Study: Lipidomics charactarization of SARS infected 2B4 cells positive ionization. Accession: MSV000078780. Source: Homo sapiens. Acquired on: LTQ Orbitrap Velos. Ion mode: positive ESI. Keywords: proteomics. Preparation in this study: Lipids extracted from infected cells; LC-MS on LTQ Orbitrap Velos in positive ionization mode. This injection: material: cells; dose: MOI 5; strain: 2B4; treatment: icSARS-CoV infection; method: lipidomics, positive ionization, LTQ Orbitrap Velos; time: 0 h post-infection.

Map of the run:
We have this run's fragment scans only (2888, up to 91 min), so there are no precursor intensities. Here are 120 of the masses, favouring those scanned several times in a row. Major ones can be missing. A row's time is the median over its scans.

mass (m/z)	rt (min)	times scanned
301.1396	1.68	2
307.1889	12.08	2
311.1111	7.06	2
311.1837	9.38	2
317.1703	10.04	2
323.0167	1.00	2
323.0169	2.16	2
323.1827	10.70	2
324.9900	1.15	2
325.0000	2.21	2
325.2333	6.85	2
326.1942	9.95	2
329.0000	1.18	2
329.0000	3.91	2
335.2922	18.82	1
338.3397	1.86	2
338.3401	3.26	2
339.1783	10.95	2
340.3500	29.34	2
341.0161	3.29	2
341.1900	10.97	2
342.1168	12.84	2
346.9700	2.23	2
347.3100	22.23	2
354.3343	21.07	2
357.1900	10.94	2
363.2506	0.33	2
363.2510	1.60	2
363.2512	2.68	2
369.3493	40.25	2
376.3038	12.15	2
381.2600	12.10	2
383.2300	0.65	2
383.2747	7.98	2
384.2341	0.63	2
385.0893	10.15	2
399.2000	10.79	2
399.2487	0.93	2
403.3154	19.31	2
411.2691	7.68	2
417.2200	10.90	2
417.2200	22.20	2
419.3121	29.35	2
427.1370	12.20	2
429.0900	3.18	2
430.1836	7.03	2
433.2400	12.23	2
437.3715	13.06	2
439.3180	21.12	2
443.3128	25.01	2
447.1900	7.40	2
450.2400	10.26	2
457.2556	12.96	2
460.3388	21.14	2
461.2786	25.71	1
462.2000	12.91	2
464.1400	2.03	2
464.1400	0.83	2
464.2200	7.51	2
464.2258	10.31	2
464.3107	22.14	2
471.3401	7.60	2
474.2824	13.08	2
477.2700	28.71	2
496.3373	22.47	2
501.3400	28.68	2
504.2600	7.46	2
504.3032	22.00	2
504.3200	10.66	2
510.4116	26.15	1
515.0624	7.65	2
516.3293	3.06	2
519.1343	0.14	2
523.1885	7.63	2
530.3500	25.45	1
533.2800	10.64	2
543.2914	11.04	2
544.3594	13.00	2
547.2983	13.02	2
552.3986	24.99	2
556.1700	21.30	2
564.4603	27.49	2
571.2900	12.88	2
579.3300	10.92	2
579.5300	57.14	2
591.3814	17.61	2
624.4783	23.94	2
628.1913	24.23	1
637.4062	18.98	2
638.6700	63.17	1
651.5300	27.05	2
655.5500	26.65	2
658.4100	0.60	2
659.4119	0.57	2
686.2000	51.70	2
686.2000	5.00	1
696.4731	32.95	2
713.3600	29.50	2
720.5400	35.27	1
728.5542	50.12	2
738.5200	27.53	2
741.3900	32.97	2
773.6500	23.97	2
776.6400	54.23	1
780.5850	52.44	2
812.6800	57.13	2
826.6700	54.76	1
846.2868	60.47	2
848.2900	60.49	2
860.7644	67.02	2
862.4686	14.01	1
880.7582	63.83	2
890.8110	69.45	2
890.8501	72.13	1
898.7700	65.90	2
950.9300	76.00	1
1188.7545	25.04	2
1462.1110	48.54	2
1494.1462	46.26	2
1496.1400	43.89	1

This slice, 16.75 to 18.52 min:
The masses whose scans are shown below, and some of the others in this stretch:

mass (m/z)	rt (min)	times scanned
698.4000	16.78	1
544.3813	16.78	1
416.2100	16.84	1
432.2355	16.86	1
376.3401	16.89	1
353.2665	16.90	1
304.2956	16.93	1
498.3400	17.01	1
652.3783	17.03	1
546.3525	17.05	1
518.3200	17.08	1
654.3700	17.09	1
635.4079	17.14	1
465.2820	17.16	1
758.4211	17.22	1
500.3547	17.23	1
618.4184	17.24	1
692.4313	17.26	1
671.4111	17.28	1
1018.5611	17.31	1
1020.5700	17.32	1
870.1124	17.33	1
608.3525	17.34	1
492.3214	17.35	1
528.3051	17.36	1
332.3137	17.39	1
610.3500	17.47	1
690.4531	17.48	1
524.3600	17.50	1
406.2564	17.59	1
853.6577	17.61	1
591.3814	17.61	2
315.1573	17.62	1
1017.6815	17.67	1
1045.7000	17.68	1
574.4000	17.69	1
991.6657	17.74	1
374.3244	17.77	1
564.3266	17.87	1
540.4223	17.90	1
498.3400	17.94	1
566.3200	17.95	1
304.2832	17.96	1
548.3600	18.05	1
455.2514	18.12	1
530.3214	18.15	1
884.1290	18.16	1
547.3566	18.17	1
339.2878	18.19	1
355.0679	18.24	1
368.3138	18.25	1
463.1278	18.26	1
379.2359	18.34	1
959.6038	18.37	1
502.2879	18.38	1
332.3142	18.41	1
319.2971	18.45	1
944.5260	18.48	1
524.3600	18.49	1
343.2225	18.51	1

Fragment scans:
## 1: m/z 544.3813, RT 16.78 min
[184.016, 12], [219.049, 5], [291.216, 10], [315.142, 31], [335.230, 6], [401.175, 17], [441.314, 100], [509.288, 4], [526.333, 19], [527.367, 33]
Ion formula probably C29H54NO8+. This scan alone may not settle the call. Some main peaks are unassigned, so the spectrum may be mixed.

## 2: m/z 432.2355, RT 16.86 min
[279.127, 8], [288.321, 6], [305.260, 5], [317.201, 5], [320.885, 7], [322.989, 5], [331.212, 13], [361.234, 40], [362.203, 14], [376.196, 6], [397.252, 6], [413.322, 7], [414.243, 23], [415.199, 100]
Ion formula probably C24H34NO6+. This scan alone may not settle the call.

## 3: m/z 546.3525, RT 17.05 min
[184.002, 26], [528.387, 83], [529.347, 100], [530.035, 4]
Composition C28H53NO7P+; not identified further. This scan alone may not settle the call. Some main peaks are unassigned, so the spectrum may be mixed.

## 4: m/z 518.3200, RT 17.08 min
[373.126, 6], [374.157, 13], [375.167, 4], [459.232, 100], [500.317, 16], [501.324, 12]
Ion formula probably C26H49NO7P+. This scan alone may not settle the call. Some main peaks are unassigned, so the spectrum may be mixed.

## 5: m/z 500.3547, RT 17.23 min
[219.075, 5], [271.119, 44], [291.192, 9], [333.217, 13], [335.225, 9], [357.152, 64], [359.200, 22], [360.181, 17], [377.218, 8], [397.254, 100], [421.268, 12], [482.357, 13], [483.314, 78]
Ion formula probably C27H50NO7+. This scan alone may not settle the call. Some main peaks are unassigned, so the spectrum may be mixed.

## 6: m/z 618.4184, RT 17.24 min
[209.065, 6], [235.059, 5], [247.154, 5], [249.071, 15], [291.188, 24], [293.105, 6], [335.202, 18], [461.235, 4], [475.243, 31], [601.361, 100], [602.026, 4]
Ion formula probably C32H60NO10+. This scan alone may not settle the call. Some main peaks are unassigned, so the spectrum may be mixed.

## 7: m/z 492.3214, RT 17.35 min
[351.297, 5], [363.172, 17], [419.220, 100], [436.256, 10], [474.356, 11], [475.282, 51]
Ion formula probably C28H47NO4P+. This scan alone may not settle the call.

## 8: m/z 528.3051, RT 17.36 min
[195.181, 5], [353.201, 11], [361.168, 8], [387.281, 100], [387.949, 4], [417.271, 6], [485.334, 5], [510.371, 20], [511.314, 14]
Ion formula probably C27H47NO7P+.

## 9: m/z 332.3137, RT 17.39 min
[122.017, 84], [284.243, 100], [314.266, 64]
Ion formula probably C19H42NO3+.

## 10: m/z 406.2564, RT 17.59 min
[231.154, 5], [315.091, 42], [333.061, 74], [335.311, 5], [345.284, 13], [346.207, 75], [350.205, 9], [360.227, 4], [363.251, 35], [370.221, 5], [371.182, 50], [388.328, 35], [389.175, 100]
Ion formula probably C23H36NO5+. This scan alone may not settle the call. Some main peaks are unassigned, so the spectrum may be mixed.

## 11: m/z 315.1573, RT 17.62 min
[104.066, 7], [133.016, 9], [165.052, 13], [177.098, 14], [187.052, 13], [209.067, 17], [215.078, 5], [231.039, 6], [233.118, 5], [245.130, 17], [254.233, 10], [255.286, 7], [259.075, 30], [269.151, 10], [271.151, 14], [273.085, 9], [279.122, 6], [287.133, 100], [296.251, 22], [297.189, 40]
Ion formula probably C19H23O4+. This scan alone may not settle the call.

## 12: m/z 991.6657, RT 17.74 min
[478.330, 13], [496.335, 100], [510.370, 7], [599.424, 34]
Assigned product ions: 599.424 C30H64O9P+, 510.370 C36H48NO+, 478.330 C31H44NO3+. Ion formula probably C48H101N2O14P2+. Estimated probability 0.82.

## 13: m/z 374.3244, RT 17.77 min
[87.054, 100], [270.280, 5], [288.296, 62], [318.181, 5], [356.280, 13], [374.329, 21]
Composition C21H44NO4+; not identified further. This scan alone may not settle the call.

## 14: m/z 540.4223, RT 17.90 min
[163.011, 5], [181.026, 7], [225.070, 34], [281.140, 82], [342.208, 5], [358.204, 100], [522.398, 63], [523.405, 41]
Ion formula probably C31H58NO6+.

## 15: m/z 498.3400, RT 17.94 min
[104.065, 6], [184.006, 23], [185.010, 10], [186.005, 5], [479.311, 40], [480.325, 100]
Ion formula probably C27H48NO7+. This scan alone may not settle the call.

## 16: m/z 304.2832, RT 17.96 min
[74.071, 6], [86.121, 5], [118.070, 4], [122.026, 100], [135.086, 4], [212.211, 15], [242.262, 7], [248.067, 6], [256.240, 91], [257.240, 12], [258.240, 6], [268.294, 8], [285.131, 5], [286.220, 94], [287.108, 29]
Ion formula probably C17H38NO3+. This scan alone may not settle the call.

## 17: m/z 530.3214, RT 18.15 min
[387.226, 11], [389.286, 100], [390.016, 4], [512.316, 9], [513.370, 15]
Composition C27H49NO7P+; not identified further. This scan alone may not settle the call.

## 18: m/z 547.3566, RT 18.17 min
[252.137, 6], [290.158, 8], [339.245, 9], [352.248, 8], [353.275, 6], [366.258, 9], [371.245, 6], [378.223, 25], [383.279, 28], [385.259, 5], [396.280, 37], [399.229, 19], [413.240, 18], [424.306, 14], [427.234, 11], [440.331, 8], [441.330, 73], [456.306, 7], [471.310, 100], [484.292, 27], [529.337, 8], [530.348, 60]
Ion formula probably C27H56KO8+. Another ion of the same compound would help confirm this. Some main peaks are unassigned, so the spectrum may be mixed.

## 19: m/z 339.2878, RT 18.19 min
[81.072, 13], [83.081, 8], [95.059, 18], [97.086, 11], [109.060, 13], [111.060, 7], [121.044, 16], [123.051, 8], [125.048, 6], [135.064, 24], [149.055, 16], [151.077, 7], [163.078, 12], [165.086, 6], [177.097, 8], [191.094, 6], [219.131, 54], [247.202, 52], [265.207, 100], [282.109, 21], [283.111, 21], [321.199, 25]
Ion formula probably C21H39O3+. This scan alone may not settle the call. Some main peaks are unassigned, so the spectrum may be mixed.

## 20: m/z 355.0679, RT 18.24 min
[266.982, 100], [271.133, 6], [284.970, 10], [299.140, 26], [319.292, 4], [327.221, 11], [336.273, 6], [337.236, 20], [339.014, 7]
Likely siloxane background ion. This scan alone may not settle the call. Estimated probability 0.93.

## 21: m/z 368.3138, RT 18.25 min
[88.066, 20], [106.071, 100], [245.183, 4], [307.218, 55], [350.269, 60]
Composition C22H42NO3+; not identified further. This scan alone may not settle the call. Some main peaks are unassigned, so the spectrum may be mixed.

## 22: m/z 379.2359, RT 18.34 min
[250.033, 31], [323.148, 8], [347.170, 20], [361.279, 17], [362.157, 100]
Ion formula probably C24H31N2O2+. This scan alone may not settle the call. Some main peaks are unassigned, so the spectrum may be mixed.

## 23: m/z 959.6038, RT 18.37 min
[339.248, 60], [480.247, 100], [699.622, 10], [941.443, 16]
Likely the lipid LPE 18:1 (C23H46NO7P, [2M+H]+). Another ion of the same compound would help confirm this. Estimated probability 0.73.

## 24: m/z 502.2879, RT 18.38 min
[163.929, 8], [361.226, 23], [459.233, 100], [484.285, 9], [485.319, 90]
C23H46NNaO7P+; most likely C23H46NO7P as [M+Na]+. No structure assigned. Estimated probability 0.91. Likely class: Glycerophospholipids. This scan alone may not settle the call.

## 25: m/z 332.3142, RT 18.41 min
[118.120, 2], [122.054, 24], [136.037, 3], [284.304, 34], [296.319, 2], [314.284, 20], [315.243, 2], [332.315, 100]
Ion formula probably C19H42NO3+. This scan alone may not settle the call.

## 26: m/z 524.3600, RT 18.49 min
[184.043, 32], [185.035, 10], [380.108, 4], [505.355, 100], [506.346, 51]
Ion formula probably C26H53NO7P+. The selected precursor is its M+2 isotope peak.

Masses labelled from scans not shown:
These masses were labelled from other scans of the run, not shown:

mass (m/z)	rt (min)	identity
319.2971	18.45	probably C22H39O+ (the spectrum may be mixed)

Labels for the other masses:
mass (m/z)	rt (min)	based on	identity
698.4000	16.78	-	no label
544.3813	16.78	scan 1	tentatively C29H54NO8+ (the spectrum may be mixed)
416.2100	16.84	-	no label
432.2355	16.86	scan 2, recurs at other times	tentatively C24H34NO6+ (perhaps background, or a peak's tail)
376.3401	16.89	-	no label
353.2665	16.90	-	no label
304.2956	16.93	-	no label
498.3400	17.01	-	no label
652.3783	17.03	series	likely a PEG-type polymer or detergent, in a series with steps of C2H4O
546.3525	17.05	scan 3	probably C28H53NO7P+ (the spectrum may be mixed)
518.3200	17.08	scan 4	tentatively C26H49NO7P+ (the spectrum may be mixed)
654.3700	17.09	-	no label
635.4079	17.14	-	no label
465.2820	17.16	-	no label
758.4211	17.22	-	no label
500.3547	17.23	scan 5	tentatively C27H50NO7+ (the spectrum may be mixed)
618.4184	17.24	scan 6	tentatively C32H60NO10+ (the spectrum may be mixed)
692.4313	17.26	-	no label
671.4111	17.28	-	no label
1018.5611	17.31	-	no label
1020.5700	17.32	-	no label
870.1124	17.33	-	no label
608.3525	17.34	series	likely a PEG-type polymer or detergent, in a series with steps of C2H4O
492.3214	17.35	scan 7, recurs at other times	tentatively C28H47NO4P+ (perhaps background, or a peak's tail)
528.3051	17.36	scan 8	tentatively C27H47NO7P+
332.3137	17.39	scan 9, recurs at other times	tentatively C19H42NO3+ (perhaps background, or a peak's tail)
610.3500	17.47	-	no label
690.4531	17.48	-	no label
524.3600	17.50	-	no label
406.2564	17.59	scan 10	tentatively C23H36NO5+ (the spectrum may be mixed)
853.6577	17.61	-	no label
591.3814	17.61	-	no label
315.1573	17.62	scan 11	tentatively C19H23O4+
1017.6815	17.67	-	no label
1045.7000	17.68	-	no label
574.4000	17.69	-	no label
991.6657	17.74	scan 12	tentatively C48H101N2O14P2+
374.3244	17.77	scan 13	probably C21H44NO4+
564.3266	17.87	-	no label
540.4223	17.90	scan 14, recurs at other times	tentatively C31H58NO6+ (perhaps background, or a peak's tail)
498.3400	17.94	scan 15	tentatively C27H48NO7+
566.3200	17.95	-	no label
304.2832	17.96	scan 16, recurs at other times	tentatively C17H38NO3+ (perhaps background, or a peak's tail)
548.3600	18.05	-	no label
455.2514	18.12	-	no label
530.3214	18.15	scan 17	probably C27H49NO7P+
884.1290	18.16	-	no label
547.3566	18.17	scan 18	tentatively C27H56KO8+ (the spectrum may be mixed)
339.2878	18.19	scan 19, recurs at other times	tentatively C21H39O3+ (the spectrum may be mixed) (perhaps background, or a peak's tail)
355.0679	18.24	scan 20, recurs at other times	probably a siloxane background ion (perhaps background, or a peak's tail)
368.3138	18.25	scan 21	probably C22H42NO3+ (the spectrum may be mixed)
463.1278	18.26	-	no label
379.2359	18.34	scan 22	tentatively C24H31N2O2+ (the spectrum may be mixed)
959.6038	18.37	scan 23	likely LPE 18:1, C23H46NO7P [2M+H]+
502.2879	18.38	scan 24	probably C23H46NO7P [M+Na]+
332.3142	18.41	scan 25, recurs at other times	tentatively C19H42NO3+ (perhaps background, or a peak's tail)
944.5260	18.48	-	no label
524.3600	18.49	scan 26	perhaps an isotope peak of C26H53NO7P+
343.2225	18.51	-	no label